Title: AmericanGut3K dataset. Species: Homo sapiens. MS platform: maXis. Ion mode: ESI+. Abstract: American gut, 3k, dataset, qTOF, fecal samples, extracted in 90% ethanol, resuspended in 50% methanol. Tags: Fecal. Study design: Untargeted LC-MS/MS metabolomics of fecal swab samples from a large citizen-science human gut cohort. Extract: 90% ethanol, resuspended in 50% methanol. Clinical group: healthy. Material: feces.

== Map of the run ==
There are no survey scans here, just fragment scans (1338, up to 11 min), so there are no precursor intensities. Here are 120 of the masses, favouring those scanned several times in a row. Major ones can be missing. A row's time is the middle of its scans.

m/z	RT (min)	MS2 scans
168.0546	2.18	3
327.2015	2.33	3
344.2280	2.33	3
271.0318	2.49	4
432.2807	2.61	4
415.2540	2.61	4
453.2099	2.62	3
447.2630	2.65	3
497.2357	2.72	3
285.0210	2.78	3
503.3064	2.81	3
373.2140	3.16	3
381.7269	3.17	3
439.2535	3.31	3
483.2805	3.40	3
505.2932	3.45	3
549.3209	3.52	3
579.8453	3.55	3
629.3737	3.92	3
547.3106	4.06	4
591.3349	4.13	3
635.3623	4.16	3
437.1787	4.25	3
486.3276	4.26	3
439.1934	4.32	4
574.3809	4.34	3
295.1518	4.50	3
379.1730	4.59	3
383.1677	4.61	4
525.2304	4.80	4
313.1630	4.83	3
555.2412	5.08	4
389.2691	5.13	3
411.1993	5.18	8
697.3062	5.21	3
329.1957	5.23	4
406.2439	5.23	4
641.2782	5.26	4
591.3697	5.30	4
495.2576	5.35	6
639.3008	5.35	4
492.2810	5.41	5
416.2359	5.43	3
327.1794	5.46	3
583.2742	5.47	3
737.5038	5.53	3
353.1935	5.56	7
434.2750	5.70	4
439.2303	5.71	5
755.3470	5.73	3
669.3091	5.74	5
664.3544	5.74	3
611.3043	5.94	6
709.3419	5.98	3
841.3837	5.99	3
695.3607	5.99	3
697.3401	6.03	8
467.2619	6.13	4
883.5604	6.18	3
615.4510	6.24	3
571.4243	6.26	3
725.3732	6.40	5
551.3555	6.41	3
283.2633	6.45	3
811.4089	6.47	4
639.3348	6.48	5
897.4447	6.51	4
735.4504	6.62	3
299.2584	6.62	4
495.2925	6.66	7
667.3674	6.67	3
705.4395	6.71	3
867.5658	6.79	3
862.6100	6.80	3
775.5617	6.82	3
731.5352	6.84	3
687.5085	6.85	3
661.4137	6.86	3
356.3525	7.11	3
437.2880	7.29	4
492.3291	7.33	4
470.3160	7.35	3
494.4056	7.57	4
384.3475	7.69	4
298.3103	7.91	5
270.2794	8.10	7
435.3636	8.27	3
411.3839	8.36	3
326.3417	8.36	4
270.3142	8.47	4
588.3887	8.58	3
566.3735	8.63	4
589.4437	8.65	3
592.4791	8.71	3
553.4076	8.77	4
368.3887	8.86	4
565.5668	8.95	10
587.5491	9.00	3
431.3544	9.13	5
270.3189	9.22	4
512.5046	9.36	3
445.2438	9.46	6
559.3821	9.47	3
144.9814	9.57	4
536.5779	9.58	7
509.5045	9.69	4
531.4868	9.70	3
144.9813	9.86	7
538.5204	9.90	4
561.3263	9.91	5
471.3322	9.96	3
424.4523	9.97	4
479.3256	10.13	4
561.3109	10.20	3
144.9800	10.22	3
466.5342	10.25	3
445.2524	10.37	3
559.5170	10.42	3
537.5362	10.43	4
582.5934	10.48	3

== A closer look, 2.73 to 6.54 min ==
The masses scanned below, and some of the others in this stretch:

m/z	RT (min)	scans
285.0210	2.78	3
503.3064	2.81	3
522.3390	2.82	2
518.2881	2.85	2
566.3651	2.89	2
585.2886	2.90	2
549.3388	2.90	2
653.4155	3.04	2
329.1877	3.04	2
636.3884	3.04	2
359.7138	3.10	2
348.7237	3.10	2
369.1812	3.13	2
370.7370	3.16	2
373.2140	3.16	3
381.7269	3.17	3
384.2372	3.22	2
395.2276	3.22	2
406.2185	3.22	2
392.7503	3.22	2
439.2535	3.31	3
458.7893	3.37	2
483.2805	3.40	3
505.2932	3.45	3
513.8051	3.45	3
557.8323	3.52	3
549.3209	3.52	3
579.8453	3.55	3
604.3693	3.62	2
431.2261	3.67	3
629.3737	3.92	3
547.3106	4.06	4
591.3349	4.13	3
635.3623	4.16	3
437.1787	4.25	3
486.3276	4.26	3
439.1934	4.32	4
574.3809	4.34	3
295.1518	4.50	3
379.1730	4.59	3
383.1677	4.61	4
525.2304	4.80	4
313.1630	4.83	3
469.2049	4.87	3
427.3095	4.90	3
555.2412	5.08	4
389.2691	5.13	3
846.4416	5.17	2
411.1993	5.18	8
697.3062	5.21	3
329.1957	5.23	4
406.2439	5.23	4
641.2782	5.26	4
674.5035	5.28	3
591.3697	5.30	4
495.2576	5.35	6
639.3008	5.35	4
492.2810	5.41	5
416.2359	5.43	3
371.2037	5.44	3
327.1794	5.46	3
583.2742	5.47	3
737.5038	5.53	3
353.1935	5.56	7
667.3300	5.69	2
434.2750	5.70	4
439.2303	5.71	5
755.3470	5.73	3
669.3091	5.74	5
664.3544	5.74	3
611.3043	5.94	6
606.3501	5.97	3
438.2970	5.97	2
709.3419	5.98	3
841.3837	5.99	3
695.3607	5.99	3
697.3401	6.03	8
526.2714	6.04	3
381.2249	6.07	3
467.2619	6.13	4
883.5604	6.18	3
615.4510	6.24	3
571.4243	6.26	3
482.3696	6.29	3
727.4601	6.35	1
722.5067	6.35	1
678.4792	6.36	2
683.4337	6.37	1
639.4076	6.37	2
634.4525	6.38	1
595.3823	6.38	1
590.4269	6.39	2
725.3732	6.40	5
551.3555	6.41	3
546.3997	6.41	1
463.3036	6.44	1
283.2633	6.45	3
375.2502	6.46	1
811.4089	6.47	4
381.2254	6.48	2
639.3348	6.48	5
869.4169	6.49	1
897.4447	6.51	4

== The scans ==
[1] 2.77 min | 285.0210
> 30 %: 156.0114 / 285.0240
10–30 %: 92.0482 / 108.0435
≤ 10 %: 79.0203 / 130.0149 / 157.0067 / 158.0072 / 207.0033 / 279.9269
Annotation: Likely Sulfachloropyridazine, Nc1ccc(S(=O)(=O)Nc2ccc(Cl)nn2)cc1 or a close isomer (C10H9ClN4O2S, [M+H]+). (p = 0.82). Likely class: Benzene and substituted derivatives. A better scan would help confirm this.
Peaks:
m/z 79.0203 C2H7OS+
m/z 108.0435 C6H6NO+
m/z 156.0114 C6H6NO2S+
m/z 157.0067 C5H5N2O2S+

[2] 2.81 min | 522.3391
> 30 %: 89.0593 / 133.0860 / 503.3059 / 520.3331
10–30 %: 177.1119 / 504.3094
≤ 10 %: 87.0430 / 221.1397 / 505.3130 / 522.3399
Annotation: Small ions: 133.0860 C6H13O3+, 89.0593 C4H9O2+.

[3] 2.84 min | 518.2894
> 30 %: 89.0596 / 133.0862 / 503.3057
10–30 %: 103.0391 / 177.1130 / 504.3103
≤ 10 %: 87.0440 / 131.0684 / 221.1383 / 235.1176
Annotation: Small ions: 133.0862 C6H13O3+, 103.0391 C4H7O3+, 89.0596 C4H9O2+, 87.0440 C4H7O2+.

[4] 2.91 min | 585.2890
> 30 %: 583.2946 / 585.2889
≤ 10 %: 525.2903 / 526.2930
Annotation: Best ion formula, uncertain: C24H50KO13+. A better scan would help confirm this. Much of the strong signal is not assigned to this ion.

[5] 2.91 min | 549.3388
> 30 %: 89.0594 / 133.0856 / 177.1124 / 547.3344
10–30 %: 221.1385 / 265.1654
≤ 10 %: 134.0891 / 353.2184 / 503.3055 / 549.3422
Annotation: Small ions: 89.0594 C4H9O2+.

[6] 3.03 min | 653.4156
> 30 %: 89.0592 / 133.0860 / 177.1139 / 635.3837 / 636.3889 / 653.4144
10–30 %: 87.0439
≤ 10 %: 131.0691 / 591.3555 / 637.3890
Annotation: Small ions: 133.0860 C6H13O3+, 89.0592 C4H9O2+, 87.0439 C4H7O2+.

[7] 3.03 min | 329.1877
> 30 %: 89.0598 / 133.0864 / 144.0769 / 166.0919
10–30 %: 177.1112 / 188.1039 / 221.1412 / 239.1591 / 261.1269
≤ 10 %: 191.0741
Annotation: Best ion formula, uncertain: C19H25N2O3+. A better scan would help confirm this. (p = 0.76)

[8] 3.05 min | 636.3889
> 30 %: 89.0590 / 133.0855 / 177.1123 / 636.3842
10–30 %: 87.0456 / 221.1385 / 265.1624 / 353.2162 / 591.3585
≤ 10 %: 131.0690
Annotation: Small ions: 89.0590 C4H9O2+.

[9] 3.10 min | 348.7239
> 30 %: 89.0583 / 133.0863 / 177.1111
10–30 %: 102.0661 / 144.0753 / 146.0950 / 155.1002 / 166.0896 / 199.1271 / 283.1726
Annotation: Small ions: 133.0863 C6H13O3+.

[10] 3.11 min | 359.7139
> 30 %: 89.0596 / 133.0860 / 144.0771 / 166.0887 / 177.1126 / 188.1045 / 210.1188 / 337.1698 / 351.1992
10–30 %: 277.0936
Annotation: Small ions: 133.0860 C6H13O3+, 89.0596 C4H9O2+.

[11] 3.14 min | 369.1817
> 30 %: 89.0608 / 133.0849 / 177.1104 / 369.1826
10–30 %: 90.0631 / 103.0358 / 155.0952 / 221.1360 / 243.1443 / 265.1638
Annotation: Ion formula C21H25N2O4+; adduct and structure open. A better scan would help confirm this.

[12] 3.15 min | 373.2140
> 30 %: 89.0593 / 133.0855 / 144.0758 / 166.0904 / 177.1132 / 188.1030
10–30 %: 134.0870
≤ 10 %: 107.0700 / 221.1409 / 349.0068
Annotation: Likely magnesium adduct ion: MgC11H33N4O8+. (p = 0.58)

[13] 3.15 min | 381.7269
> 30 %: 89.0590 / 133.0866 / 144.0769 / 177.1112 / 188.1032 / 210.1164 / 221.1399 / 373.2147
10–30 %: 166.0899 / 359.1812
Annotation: Small ions: 133.0866 C6H13O3+, 89.0590 C4H9O2+.

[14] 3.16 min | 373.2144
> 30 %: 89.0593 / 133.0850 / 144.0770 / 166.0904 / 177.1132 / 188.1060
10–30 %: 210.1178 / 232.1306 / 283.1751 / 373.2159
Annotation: Likely magnesium adduct ion: MgC11H33N4O8+. (p = 0.58)

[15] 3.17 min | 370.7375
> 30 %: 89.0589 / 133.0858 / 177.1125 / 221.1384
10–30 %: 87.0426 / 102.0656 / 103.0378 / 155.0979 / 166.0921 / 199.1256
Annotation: Small ions: 103.0378 C4H7O3+, 102.0656 C3H8N3O+, 89.0589 C4H9O2+.

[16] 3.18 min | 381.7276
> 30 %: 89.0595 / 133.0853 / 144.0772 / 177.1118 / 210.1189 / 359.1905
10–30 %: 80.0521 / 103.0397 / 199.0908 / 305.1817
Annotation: Small ions: 103.0397 C4H7O3+, 89.0595 C4H9O2+.

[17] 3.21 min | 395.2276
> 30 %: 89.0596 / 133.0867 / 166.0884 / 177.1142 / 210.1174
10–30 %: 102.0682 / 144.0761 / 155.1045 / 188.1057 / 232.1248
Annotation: Small ions: 144.0761 C5H10N3O2+, 89.0596 C4H9O2+.

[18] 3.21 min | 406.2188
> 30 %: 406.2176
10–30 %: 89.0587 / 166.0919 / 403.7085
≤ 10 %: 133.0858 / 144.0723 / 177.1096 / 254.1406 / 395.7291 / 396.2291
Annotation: Likely magnesium adduct ion: MgC16H35N4O4Cl+. (p = 0.51)

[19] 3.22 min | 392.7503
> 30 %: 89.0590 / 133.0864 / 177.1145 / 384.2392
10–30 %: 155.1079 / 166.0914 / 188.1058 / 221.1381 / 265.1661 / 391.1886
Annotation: Small ions: 133.0864 C6H13O3+, 89.0590 C4H9O2+.

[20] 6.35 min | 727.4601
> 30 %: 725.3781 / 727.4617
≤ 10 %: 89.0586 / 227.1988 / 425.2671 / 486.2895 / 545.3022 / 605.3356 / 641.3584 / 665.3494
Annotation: Ion formula C37H68NaO12+; adduct and structure open. This ion alone may not settle the call.

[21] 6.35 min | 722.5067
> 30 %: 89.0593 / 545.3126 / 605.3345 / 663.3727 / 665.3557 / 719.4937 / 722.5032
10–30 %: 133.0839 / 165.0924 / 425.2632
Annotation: Best ion formula, uncertain: C37H72NO12+. Much of the strong signal is not assigned to this ion.

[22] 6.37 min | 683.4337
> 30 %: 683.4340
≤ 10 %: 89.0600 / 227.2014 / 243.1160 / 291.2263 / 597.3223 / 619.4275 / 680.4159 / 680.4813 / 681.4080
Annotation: Ion formula C35H64NaO11+; adduct and structure open. This ion alone may not settle the call.

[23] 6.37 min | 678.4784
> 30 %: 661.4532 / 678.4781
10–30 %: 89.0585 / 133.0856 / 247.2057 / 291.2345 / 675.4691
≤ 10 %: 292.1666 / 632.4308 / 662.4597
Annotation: Best ion formula, uncertain: C35H68NO11+.

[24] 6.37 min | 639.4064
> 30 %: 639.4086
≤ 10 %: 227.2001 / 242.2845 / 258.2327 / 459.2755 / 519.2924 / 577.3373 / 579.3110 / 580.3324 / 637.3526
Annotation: Best ion formula, uncertain: C33H60NaO10+. A better scan would help confirm this.

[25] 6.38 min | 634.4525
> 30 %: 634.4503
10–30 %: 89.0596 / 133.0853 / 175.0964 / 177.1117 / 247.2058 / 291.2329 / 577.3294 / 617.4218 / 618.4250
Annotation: Best ion formula, uncertain: C33H64NO10+. (p = 0.90). Likely class: Phenol ethers.
Peaks:
m/z 89.0596 C4H9O2+
m/z 133.0853 C6H13O3+
m/z 175.0964 C8H15O4+
m/z 177.1117 C8H17O4+
m/z 247.2058 C17H27O+
m/z 291.2329 C19H31O2+
m/z 617.4218 C33H61O10+

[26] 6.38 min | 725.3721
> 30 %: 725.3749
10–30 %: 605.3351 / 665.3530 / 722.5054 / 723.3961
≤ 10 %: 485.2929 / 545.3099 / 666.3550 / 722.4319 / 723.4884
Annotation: Best ion formula, uncertain: C35H58NaO14+.

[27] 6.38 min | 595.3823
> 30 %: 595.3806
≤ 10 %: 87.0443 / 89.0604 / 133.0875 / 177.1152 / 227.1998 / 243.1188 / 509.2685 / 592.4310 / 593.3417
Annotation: Best ion formula, uncertain: C31H56NaO9+. A better scan would help confirm this.

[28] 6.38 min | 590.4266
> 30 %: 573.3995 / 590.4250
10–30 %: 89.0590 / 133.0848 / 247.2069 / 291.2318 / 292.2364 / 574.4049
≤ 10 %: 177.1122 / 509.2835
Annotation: Best ion formula, uncertain: C31H60NO9+. (p = 0.79).
Peaks:
m/z 291.2318 C19H31O2+
m/z 573.3995 C31H57O9+
m/z 590.4250 C31H60NO9+ (precursor)

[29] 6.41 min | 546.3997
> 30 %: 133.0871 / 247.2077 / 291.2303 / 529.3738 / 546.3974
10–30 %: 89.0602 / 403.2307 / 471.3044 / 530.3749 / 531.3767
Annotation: Ion formula C29H56NO8+; adduct and structure open. A better scan would help confirm this.

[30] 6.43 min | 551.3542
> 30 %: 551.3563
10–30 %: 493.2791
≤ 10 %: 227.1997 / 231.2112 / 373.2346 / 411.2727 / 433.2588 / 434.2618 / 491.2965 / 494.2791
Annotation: Best ion formula, uncertain: C29H52NaO8+. This ion alone may not settle the call. (p = 0.84).
Peaks:
m/z 227.1997 C14H27O2+
m/z 231.2112 C17H27+
m/z 373.2346 C21H34NaO4+
m/z 491.2965 C26H44NaO7+
m/z 493.2791 C25H42NaO8+
m/z 551.3563 C29H52NaO8+ (precursor)

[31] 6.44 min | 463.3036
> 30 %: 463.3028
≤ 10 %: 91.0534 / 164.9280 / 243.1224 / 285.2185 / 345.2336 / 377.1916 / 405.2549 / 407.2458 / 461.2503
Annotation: Ion formula C25H44NaO6+; adduct and structure open. This ion alone may not settle the call.

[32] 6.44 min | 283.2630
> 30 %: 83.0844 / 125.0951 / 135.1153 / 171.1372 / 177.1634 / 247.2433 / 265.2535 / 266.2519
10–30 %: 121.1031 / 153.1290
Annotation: Ion formula C18H35O2+; adduct and structure open. A better scan would help confirm this.

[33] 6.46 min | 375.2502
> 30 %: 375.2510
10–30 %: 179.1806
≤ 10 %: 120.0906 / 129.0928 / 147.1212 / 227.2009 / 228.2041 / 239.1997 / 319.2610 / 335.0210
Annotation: Best ion formula, uncertain: C21H36NaO4+. A better scan would help confirm this.

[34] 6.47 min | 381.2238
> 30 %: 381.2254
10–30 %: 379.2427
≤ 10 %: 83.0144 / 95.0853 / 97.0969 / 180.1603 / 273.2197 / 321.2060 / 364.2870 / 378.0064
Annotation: Ion formula C19H34NaO6+; adduct and structure open. A better scan would help confirm this.

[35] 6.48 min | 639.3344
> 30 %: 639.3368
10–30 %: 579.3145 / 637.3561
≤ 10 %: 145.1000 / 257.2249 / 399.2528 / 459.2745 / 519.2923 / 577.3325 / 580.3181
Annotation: Best ion formula, uncertain: C31H52NaO12+. A better scan would help confirm this.

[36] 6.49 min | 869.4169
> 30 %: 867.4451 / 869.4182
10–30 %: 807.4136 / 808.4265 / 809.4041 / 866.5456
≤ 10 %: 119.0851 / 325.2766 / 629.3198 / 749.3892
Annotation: Small ions: 119.0851 C9H11+.

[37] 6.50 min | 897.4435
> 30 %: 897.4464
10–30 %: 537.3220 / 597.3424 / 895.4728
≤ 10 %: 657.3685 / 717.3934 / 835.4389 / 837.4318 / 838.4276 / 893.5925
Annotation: Best ion formula, uncertain: C43H70NaO18+. A better scan would help confirm this. (p = 0.71).
Peaks:
m/z 537.3220 C24H50NaO11+
m/z 835.4389 C42H68NaO15+
m/z 897.4464 C43H70NaO18+ (precursor)

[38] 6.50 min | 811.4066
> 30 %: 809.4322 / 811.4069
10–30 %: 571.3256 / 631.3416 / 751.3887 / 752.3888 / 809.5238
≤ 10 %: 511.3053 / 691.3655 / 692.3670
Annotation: Best ion formula, uncertain: C39H64NaO16+. A better scan would help confirm this.

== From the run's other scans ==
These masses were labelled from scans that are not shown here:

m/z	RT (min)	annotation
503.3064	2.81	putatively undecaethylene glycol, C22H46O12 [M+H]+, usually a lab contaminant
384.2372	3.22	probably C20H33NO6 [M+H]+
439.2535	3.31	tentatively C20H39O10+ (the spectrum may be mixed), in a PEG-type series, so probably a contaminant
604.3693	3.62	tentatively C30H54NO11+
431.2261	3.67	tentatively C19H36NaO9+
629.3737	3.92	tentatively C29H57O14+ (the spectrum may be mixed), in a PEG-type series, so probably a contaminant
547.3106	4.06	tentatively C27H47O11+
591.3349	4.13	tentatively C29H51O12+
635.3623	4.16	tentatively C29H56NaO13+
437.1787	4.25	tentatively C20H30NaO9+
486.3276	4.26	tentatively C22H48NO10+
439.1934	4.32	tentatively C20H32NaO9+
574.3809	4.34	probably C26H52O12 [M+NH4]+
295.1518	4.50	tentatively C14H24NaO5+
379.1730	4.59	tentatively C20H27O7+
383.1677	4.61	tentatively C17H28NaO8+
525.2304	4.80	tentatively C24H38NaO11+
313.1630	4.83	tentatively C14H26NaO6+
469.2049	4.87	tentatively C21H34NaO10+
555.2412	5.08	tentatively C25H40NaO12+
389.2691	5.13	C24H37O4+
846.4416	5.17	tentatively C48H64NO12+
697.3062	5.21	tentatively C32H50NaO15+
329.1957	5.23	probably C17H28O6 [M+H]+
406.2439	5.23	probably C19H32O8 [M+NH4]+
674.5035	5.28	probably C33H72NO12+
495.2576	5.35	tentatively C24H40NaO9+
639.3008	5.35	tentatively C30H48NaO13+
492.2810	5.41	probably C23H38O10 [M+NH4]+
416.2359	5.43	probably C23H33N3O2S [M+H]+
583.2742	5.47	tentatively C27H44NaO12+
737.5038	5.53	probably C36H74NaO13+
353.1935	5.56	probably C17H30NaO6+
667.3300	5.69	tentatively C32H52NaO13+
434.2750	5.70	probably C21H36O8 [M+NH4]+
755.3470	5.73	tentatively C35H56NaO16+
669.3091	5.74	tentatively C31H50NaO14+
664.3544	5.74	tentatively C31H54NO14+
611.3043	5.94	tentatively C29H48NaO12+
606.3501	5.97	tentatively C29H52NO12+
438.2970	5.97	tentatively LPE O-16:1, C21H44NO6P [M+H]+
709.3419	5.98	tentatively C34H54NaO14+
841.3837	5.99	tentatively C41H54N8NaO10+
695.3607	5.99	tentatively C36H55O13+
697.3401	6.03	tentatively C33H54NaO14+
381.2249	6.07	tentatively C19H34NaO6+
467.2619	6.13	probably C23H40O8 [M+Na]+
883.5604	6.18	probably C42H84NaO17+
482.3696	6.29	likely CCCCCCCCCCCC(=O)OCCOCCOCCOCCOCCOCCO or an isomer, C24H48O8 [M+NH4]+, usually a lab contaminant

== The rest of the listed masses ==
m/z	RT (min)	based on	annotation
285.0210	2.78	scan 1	likely Sulfachloropyridazine or an isomer, C10H9ClN4O2S [M+H]+, often an added standard
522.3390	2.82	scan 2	unlabelled
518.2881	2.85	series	likely an ethoxylated polymer, one of a series with steps of C2H4O
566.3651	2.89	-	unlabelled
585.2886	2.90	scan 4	tentatively C24H50KO13+ (the spectrum may be mixed)
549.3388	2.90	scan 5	unlabelled
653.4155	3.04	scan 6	unlabelled
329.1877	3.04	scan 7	tentatively C19H25N2O3+
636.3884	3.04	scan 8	unlabelled
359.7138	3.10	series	likely an ethoxylated polymer, one of a series with steps of C2H4O
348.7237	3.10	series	likely an ethoxylated polymer, one of a series with steps of C2H4O
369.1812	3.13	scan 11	probably C21H25N2O4+
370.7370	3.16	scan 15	unlabelled
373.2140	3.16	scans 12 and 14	probably a magnesium adduct ion, in a PEG-type series, so probably a contaminant
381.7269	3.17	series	likely an ethoxylated polymer, one of a series with steps of C2H4O
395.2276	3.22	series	likely an ethoxylated polymer, one of a series with steps of C2H4O
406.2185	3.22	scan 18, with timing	probably [M+Na]+ of the molecule that gives 384.2372 (C20H33NO6)
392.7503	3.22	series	likely an ethoxylated polymer, one of a series with steps of C2H4O
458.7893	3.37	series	likely an ethoxylated polymer, one of a series with steps of C2H4O
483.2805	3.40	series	likely an ethoxylated polymer, one of a series with steps of C2H4O
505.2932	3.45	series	likely an ethoxylated polymer, one of a series with steps of C2H4O
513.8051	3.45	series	likely an ethoxylated polymer, one of a series with steps of C2H4O
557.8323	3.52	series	likely an ethoxylated polymer, one of a series with steps of C2H4O
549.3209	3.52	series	likely an ethoxylated polymer, one of a series with steps of C2H4O
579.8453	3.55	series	likely an ethoxylated polymer, one of a series with steps of C2H4O
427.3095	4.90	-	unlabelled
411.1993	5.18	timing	probably [M+Na]+ of the molecule that gives 406.2439 (C19H32O8)
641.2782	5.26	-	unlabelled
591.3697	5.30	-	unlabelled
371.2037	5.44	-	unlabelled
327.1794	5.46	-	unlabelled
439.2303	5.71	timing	probably [M+Na]+ of the molecule that gives 434.2750 (C21H36O8)
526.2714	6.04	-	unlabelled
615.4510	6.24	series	likely an ethoxylated polymer, one of a series with steps of C2H4O
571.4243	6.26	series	likely an ethoxylated polymer, one of a series with steps of C2H4O
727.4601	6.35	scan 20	probably C37H68NaO12+, in a PEG-type series, so probably a contaminant
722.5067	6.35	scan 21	tentatively C37H72NO12+ (the spectrum may be mixed), in a PEG-type series, so probably a contaminant
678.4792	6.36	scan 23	tentatively C35H68NO11+, in a PEG-type series, so probably a contaminant
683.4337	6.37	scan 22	probably C35H64NaO11+, in a PEG-type series, so probably a contaminant
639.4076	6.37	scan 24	tentatively C33H60NaO10+, in a PEG-type series, so probably a contaminant
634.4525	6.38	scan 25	tentatively C33H64NO10+, in a PEG-type series, so probably a contaminant
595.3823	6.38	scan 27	tentatively C31H56NaO9+, in a PEG-type series, so probably a contaminant
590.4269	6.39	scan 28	tentatively C31H60NO9+, in a PEG-type series, so probably a contaminant
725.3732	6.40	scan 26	tentatively C35H58NaO14+
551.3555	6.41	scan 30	tentatively C29H52NaO8+, in a PEG-type series, so probably a contaminant
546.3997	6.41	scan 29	probably C29H56NO8+, in a PEG-type series, so probably a contaminant
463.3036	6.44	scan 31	probably C25H44NaO6+
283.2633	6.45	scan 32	probably C18H35O2+
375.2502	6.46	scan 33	tentatively C21H36NaO4+
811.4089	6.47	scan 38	tentatively C39H64NaO16+
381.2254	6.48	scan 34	probably C19H34NaO6+
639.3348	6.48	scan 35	tentatively C31H52NaO12+
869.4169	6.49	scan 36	unlabelled
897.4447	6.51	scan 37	tentatively C43H70NaO18+

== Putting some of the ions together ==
- At 3.22 min, 2 masses probably come from one molecule, C20H33NO6: 384.2372 [M+H]+ and 406.2185 [M+Na]+.
- At 5.23 min, 2 masses probably come from one molecule, C19H32O8: 406.2439 [M+NH4]+ and 411.1993 [M+Na]+.
- At 5.70 min, 2 masses probably come from one molecule, C21H36O8: 434.2750 [M+NH4]+ and 439.2303 [M+Na]+.